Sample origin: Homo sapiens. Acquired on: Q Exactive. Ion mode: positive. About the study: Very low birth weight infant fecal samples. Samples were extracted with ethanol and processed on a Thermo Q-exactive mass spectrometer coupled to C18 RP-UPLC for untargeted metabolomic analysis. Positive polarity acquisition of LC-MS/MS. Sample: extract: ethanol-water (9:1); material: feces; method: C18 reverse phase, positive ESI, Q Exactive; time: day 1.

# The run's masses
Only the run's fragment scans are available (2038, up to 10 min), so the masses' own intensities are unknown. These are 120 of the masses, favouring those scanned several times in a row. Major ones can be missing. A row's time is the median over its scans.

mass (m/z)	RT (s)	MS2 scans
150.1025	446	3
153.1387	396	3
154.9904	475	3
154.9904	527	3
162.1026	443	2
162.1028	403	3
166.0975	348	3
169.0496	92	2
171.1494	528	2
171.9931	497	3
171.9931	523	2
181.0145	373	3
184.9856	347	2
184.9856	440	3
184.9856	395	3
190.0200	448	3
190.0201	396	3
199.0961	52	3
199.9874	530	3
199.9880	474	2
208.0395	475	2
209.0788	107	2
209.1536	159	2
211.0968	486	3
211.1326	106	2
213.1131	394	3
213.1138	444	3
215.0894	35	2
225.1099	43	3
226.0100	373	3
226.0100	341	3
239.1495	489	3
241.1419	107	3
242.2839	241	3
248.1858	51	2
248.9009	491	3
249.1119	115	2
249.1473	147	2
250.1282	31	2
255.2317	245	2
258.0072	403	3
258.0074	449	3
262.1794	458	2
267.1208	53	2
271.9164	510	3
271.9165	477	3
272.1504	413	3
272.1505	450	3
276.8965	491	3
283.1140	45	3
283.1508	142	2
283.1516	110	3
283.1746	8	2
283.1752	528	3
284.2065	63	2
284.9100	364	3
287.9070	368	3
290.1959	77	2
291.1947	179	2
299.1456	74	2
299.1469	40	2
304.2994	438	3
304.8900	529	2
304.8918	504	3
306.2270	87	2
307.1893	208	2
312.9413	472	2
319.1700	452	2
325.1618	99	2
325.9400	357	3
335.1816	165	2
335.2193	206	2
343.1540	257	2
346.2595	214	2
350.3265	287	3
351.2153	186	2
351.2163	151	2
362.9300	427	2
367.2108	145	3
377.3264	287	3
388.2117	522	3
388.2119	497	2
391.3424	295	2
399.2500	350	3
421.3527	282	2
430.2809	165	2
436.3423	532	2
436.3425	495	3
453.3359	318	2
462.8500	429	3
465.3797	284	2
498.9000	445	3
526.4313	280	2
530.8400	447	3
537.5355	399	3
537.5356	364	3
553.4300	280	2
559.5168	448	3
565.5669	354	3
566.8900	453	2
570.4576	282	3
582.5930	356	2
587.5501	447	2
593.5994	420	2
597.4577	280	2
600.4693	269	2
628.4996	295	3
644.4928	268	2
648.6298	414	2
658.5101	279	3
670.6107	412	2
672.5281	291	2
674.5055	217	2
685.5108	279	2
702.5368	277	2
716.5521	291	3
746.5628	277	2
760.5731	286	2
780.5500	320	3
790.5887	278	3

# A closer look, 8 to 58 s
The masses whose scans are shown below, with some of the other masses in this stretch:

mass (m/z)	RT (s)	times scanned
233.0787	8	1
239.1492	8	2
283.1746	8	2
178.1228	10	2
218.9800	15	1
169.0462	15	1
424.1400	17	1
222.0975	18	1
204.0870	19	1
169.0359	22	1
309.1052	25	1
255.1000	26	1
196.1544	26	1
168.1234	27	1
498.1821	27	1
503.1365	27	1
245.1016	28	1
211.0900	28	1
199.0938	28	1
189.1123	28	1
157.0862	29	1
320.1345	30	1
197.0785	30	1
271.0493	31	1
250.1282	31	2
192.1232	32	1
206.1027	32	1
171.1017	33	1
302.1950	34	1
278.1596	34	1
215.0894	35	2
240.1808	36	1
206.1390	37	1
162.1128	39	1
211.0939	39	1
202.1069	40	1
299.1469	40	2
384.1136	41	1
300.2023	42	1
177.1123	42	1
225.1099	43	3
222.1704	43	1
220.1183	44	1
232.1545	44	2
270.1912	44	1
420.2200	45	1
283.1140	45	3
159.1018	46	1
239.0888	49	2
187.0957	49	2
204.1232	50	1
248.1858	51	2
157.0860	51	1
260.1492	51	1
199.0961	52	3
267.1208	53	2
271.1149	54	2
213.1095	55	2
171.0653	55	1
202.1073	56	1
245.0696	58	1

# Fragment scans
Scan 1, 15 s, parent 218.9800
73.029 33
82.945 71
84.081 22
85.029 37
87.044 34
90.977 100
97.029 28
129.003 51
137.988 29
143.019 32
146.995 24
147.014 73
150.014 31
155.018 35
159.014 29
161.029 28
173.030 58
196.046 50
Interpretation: Reads as inorganic or metal-containing ion. This scan alone may not settle the call.

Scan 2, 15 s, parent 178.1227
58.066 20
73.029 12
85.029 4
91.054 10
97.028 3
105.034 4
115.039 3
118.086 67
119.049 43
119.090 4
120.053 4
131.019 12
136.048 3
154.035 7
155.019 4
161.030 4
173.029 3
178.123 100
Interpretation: The ion is C11H16NO+.

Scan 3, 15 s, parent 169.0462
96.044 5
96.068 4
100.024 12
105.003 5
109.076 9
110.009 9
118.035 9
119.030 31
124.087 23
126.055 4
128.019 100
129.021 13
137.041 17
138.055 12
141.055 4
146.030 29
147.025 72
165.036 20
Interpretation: Likely magnesium adduct ion: MgC5H9N2O3+. This scan alone may not settle the call.

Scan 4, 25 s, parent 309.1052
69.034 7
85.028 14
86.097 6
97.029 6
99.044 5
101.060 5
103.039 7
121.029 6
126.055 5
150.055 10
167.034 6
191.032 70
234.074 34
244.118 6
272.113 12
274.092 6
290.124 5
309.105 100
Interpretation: Ion formula probably C12H18N2NaO6+. Another ion of the same compound would help confirm this.
Fragment ions: 69.034: C4H5O+ | 85.028: C4H5O2+ | 86.097: C5H12N+ | 97.029: C5H5O2+ | 99.044: C5H7O2+ | 101.060: C5H9O2+ | 103.039: C4H7O3+ | 121.029: C7H5O2+ | 126.055: C6H8NO2+ | 150.055: C8H8NO2+ | 167.034: C8H7O4+ | 191.032: C8H8NaO4+ | 234.074: C10H13NNaO4+ | 244.118: C11H18NO5+ | 272.113: C12H18NO6+ | 309.105: C12H18N2NaO6+ precursor

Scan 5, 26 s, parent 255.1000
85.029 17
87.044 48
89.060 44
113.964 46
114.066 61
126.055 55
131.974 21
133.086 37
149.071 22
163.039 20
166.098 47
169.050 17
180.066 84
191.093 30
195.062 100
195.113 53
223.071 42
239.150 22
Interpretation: By mass alone: 89.060 C4H9O2+, 87.044 C4H7O2+, 85.029 C4H5O2+. Commonly read as 89.060 (polyethylene glycol unit), though other structures fit. No formula scored well. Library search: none.

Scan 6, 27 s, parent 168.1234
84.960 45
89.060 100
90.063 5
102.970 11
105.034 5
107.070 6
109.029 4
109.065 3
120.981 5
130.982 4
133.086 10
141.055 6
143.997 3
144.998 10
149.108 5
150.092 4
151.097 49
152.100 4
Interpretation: Likely Triethylene glycol, OCCOCCOCCO (C6H14O4, [M+NH4]+). Likely class: Organooxygen compounds.
Structure candidates for C6H14O4 [M+NH4]+, most likely first: Triethylene glycol, OCCOCCOCCO (79%) | something else (21%)
Fragment ions: 89.060: C4H9O2+ (*CCOCCO) | 107.070: C4H11O3+ (*OCCOCCO) | 133.086: C6H13O3+ | 151.097: C6H15O4+

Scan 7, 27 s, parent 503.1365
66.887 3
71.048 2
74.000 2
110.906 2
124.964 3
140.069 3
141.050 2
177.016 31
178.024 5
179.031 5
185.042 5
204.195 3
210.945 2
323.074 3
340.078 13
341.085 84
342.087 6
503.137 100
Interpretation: C19H28NaO14+; most likely C19H28O14 as [M+Na]+. No structure assigned. Likely class: Organooxygen compounds.
Structure candidates for C19H28O14 [M+Na]+, most likely first: COc1cc(O)cc(OC2OC(CO)C(O)C(O)C2O)c1OC1OC(CO)C(O)C(O)C1O (in silico) (11%) | COc1c(OC2OC(CO)C(O)C(O)C2O)ccc(OC2OC(CO)C(O)C(O)C2O)c1O (in silico) (4%) | COc1cc(OC2OC(CO)C(O)C(O)C2O)cc(O)c1OC1OC(CO)C(O)C(O)C1O (in silico) (4%) | something else (81%)
Fragment ions: 177.016: C7H6NaO4+ | 179.031: C7H8NaO4+ | 185.042: C6H10NaO5+ | 340.078: C13H17NaO9+• | 341.085: C13H18NaO9+ | 503.137: C19H28NaO14+ precursor

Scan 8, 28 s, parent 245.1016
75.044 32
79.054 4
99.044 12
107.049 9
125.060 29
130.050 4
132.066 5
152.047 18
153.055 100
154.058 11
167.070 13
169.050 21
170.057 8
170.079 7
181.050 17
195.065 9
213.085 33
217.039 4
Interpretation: C11H17O6+; most likely C11H16O6 as [M+H]+. No structure assigned.
Fragment ions: 75.044: C3H7O2+ | 79.054: C6H7+ | 99.044: C5H7O2+ | 107.049: C7H7O+ | 125.060: C7H9O2+ | 152.047: C8H8O3+• | 153.055: C8H9O3+ | 167.070: C9H11O3+ | 169.050: C8H9O4+ | 181.050: C9H9O4+ | 195.065: C10H11O4+

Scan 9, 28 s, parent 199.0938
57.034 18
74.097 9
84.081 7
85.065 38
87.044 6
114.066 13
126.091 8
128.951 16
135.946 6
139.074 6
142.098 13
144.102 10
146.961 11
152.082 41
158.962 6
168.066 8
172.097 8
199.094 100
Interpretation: By mass alone: 87.044 C4H7O2+, 57.034 C3H5O+. No formula scored well. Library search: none.

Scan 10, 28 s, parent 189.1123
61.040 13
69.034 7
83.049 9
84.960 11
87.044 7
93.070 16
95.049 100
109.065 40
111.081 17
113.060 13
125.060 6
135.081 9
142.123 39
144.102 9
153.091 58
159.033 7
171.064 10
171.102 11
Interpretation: C9H17O4+; most likely C9H16O4 as [M+H]+. No structure assigned.
Fragment ions: 69.034: C4H5O+ | 83.049: C5H7O+ | 87.044: C4H7O2+ | 93.070: C7H9+ | 95.049: C6H7O+ | 109.065: C7H9O+ | 111.081: C7H11O+ | 113.060: C6H9O2+ | 125.060: C7H9O2+ | 135.081: C9H11O+ | 153.091: C9H13O2+ | 171.102: C9H15O3+

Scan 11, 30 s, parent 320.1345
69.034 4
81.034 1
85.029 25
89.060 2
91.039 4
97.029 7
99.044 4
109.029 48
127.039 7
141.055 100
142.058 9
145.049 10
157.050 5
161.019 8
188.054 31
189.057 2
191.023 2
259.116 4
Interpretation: The ion is C13H22NO8+. Likely class: Organooxygen compounds.
Fragment ions: 85.029: C4H5O2+ | 97.029: C5H5O2+ | 109.029: C6H5O2+ | 127.039: C6H7O3+ | 141.055: C7H9O3+ | 145.049: C6H9O4+ | 157.050: C7H9O4+ | 188.054: C7H10NO5+

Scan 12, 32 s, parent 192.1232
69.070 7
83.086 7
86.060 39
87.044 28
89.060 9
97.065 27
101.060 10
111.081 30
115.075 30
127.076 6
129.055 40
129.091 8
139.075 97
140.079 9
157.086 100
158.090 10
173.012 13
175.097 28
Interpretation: The ion is C8H18NO4+.
Fragment ions: 69.070: C5H9+ | 83.086: C6H11+ | 87.044: C4H7O2+ | 89.060: C4H9O2+ | 97.065: C6H9O+ | 101.060: C5H9O2+ | 111.081: C7H11O+ | 115.075: C6H11O2+ | 127.076: C7H11O2+ | 129.055: C6H9O3+ | 129.091: C7H13O2+ | 139.075: C8H11O2+ | 157.086: C8H13O3+ | 175.097: C8H15O4+

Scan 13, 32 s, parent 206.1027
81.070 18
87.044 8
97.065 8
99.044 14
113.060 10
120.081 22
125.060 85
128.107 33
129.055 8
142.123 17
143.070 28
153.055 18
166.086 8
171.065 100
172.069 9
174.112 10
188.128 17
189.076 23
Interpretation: The ion is C8H16NO5+.
Fragment ions: 81.070: C6H9+ | 87.044: C4H7O2+ | 97.065: C6H9O+ | 99.044: C5H7O2+ | 113.060: C6H9O2+ | 125.060: C7H9O2+ | 129.055: C6H9O3+ | 143.070: C7H11O3+ | 153.055: C8H9O3+ | 171.065: C8H11O4+ | 189.076: C8H13O5+

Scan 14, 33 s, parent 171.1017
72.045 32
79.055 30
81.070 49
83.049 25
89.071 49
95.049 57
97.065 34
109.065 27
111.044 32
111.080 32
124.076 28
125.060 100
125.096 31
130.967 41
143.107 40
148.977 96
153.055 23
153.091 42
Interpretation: Comes out with scan 10, and together they fit one molecule, C9H16O4, as [M+H]+ there and [M+H-H2O]+ here. That would make the ion C9H15O3+.
Fragment ions: 79.055: C6H7+ | 81.070: C6H9+ | 83.049: C5H7O+ | 95.049: C6H7O+ | 97.065: C6H9O+ | 109.065: C7H9O+ | 111.044: C6H7O2+ | 111.080: C7H11O+ | 125.060: C7H9O2+ | 125.096: C8H13O+ | 143.107: C8H15O2+ | 153.091: C9H13O2+

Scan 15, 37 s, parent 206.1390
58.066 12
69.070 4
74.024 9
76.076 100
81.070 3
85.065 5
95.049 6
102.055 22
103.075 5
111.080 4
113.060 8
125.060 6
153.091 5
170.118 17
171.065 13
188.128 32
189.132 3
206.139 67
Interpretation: [M+H]+ of Dexpanthenol (C9H19NO4); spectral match. CC(C)(CO)C(O)C(=O)NCCCO. Compound class: Lipids and lipid-like molecules / Fatty Acyls.
Fragment ions: 58.066: C3H8N+ | 69.070: C5H9+ | 74.024: C2H4NO2+ | 76.076: C3H10NO+ | 85.065: C5H9O+ | 95.049: C6H7O+ | 102.055: C4H8NO2+ (*C(=O)NCCCO) | 103.075: C5H11O2+ (*C(O)C(C)(C)CO) | 113.060: C6H9O2+ | 170.118: C9H16NO2+ | 188.128: C9H18NO3+ | 206.139: C9H20NO4+ precursor

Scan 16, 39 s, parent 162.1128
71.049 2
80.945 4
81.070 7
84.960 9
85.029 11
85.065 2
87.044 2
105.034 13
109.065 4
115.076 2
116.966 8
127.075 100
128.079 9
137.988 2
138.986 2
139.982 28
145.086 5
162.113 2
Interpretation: C7H16NO3+; most likely C7H12O3 as [M+NH4]+. No structure assigned.
Fragment ions: 81.070: C6H9+ | 85.029: C4H5O2+ | 127.075: C7H11O2+ | 145.086: C7H13O3+ | 162.113: C7H16NO3+ precursor

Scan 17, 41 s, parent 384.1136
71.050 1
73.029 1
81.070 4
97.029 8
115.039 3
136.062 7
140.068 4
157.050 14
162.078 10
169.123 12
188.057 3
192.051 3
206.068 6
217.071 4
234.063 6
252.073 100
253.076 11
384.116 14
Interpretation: Level 3: C14H17N5O8 | [M+H]+ | S-N6-succinyladenosine or isomer | OCC1OC(n2cnc3c(NC(CC(=O)O)C(=O)O)ncnc32)C(O)C1O. Compound class: Nucleosides, nucleotides, and analogues / Purine nucleosides.
Fragment ions: 73.029: C3H5O2+ | 115.039: C5H7O3+ | 136.062: C5H6N5+ | 162.078: C7H8N5+ | 188.057: C8H6N5O+ | 206.068: C8H8N5O2+ | 234.063: C9H8N5O3+ | 252.073: C9H10N5O4+ | 384.116: C14H18N5O8+ precursor

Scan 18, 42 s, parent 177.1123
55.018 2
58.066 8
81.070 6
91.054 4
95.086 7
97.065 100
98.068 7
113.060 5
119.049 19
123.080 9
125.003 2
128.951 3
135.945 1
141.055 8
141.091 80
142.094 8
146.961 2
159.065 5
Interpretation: C8H17O4+; most likely C8H16O4 as [M+H]+. No structure assigned.
Structure candidates for C8H16O4 [M+H]+, most likely first: CC(O)C1(O)CCC(O)OC1C (in silico) (18%) | 2,3-Dihydropyrenophorolic acid, CC(O)CCC(O)CCC(=O)O (4%) | something else (78%)
Fragment ions: 81.070: C6H9+ | 95.086: C7H11+ | 97.065: C6H9O+ | 113.060: C6H9O2+ | 123.080: C8H11O+ | 141.091: C8H13O2+

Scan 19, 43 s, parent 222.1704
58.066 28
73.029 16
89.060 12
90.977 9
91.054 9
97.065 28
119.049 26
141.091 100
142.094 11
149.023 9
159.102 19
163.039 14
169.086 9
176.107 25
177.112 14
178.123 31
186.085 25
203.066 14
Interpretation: The ion is C10H24NO4+.
Fragment ions: 73.029: C3H5O2+ | 89.060: C4H9O2+ | 91.054: C7H7+ | 97.065: C6H9O+ | 141.091: C8H13O2+ | 159.102: C8H15O3+ | 177.112: C8H17O4+

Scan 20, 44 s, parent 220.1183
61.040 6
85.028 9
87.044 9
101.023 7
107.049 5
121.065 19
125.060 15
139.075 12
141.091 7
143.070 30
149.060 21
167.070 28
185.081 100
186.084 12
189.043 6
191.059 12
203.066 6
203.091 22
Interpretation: C9H18NO5+; most likely C9H14O5 as [M+NH4]+. No structure assigned.
Fragment ions: 85.028: C4H5O2+ | 87.044: C4H7O2+ | 101.023: C4H5O3+ | 107.049: C7H7O+ | 121.065: C8H9O+ | 125.060: C7H9O2+ | 139.075: C8H11O2+ | 141.091: C8H13O2+ | 143.070: C7H11O3+ | 149.060: C9H9O2+ | 167.070: C9H11O3+ | 185.081: C9H13O4+ | 203.091: C9H15O5+

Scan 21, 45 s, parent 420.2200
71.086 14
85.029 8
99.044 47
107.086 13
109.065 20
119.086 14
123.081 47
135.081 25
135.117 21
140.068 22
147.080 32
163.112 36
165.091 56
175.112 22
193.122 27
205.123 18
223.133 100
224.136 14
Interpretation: C19H34NO9+; most likely C19H30O9 as [M+NH4]+. No structure assigned.
Fragment ions: 71.086: C5H11+ | 85.029: C4H5O2+ | 99.044: C5H7O2+ | 107.086: C8H11+ | 109.065: C7H9O+ | 119.086: C9H11+ | 123.081: C8H11O+ | 135.081: C9H11O+ | 135.117: C10H15+ | 147.080: C10H11O+ | 163.112: C11H15O+ | 165.091: C10H13O2+ | 175.112: C12H15O+ | 193.122: C12H17O2+ | 205.123: C13H17O2+ | 223.133: C13H19O3+

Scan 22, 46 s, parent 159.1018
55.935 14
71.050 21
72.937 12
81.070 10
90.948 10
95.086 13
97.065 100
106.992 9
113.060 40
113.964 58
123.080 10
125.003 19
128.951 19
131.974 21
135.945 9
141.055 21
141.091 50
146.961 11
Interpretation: C8H15O3+; most likely C8H14O3 as [M+H]+. No structure assigned.
Fragment ions: 71.050: C4H7O+ | 81.070: C6H9+ | 95.086: C7H11+ | 97.065: C6H9O+ | 113.060: C6H9O2+ | 123.080: C8H11O+ | 141.091: C8H13O2+

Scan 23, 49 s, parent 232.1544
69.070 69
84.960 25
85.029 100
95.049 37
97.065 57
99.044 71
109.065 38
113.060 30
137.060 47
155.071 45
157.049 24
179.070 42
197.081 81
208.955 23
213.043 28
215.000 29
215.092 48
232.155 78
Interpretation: Lipid: CAR 4:0 (C11H21NO4, [M+H]+).
Fragment ions: 69.070: C5H9+ | 85.029: C4H5O2+ | 95.049: C6H7O+ | 97.065: C6H9O+ | 99.044: C5H7O2+ | 109.065: C7H9O+ | 113.060: C6H9O2+ | 137.060: C8H9O2+ | 155.071: C8H11O3+ | 232.155: C11H22NO4+ precursor

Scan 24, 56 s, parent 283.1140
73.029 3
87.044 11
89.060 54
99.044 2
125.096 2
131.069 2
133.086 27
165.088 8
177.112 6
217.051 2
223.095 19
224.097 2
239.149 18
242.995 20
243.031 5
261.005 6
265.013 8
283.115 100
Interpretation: Ion formula probably C12H20NaO6+.
Fragment ions: 73.029: C3H5O2+ | 87.044: C4H7O2+ | 89.060: C4H9O2+ | 125.096: C8H13O+ | 133.086: C6H13O3+ | 165.088: C8H14NaO2+ | 177.112: C8H17O4+ | 223.095: C10H16NaO4+ | 283.115: C12H20NaO6+ precursor

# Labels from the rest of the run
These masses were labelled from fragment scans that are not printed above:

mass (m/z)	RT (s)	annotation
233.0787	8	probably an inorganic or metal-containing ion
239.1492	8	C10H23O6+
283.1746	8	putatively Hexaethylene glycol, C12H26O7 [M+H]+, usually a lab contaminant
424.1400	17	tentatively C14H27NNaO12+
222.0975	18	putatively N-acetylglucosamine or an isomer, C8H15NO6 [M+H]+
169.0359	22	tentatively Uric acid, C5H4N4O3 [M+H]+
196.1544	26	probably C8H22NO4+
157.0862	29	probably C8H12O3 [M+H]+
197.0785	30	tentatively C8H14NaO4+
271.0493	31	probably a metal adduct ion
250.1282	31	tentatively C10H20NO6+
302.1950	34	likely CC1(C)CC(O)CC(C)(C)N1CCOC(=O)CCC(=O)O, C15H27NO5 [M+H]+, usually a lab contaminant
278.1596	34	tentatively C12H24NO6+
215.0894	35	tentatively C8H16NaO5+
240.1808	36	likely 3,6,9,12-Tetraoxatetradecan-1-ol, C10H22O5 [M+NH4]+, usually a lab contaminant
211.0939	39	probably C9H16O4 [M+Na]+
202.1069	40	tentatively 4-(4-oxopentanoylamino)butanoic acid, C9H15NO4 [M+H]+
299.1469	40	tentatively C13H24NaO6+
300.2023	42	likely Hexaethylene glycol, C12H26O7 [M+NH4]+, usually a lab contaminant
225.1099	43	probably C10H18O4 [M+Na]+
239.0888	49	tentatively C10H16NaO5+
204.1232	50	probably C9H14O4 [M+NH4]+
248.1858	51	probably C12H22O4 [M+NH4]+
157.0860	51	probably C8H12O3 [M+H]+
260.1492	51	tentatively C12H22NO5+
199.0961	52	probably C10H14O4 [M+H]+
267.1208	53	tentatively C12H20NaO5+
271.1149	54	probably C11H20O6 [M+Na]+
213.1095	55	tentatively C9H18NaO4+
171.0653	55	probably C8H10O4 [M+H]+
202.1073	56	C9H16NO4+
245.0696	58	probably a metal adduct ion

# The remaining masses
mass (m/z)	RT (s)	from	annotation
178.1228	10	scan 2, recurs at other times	probably C11H16NO+ (perhaps background, or a peak's tail)
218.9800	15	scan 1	probably an inorganic or metal-containing ion
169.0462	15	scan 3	probably a magnesium adduct ion
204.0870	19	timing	probably [M+H-H2O]+ of the molecule that gives 222.0975 (putatively N-acetylglucosamine or an isomer)
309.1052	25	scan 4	tentatively C12H18N2NaO6+
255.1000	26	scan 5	unlabelled
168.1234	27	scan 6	likely Triethylene glycol, C6H14O4 [M+NH4]+, usually a lab contaminant
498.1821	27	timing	probably [M+NH4]+ of the molecule that gives 503.1365 (C19H28O14)
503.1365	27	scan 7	probably C19H28O14 [M+Na]+
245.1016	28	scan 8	probably C11H16O6 [M+H]+
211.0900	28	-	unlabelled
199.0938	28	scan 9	unlabelled
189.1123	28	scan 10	probably C9H16O4 [M+H]+
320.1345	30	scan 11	C13H22NO8+
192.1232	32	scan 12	C8H18NO4+
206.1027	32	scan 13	C8H16NO5+
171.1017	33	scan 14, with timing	probably [M+H-H2O]+ of the molecule that gives 189.1123 (C9H16O4)
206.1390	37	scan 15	putatively Dexpanthenol, C9H19NO4 [M+H]+
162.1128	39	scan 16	probably C7H12O3 [M+NH4]+
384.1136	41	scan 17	tentatively S-N6-succinyladenosine or an isomer, C14H17N5O8 [M+H]+
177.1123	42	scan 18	probably C8H16O4 [M+H]+
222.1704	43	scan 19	C10H24NO4+
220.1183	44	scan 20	probably C9H14O5 [M+NH4]+
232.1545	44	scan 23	CAR 4:0, C11H21NO4 [M+H]+
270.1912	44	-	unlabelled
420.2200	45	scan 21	probably C19H30O9 [M+NH4]+
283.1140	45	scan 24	tentatively C12H20NaO6+
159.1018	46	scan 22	probably C8H14O3 [M+H]+
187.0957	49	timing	probably [M+H]+ of the molecule that gives 204.1232 (C9H14O4)

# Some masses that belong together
- At 18 s, 2 masses probably come from one molecule, putatively N-acetylglucosamine or an isomer (C8H15NO6): 222.0975 [M+H]+ and 204.0870 [M+H-H2O]+.
- At 27 s, 2 masses probably come from one molecule, C19H28O14: 503.1365 [M+Na]+ and 498.1821 [M+NH4]+.
- At 28 s, 2 masses probably come from one molecule, C9H16O4: 189.1123 [M+H]+ and 171.1017 [M+H-H2O]+.
- At 50 s, 2 masses probably come from one molecule, C9H14O4: 204.1232 [M+NH4]+ and 187.0957 [M+H]+.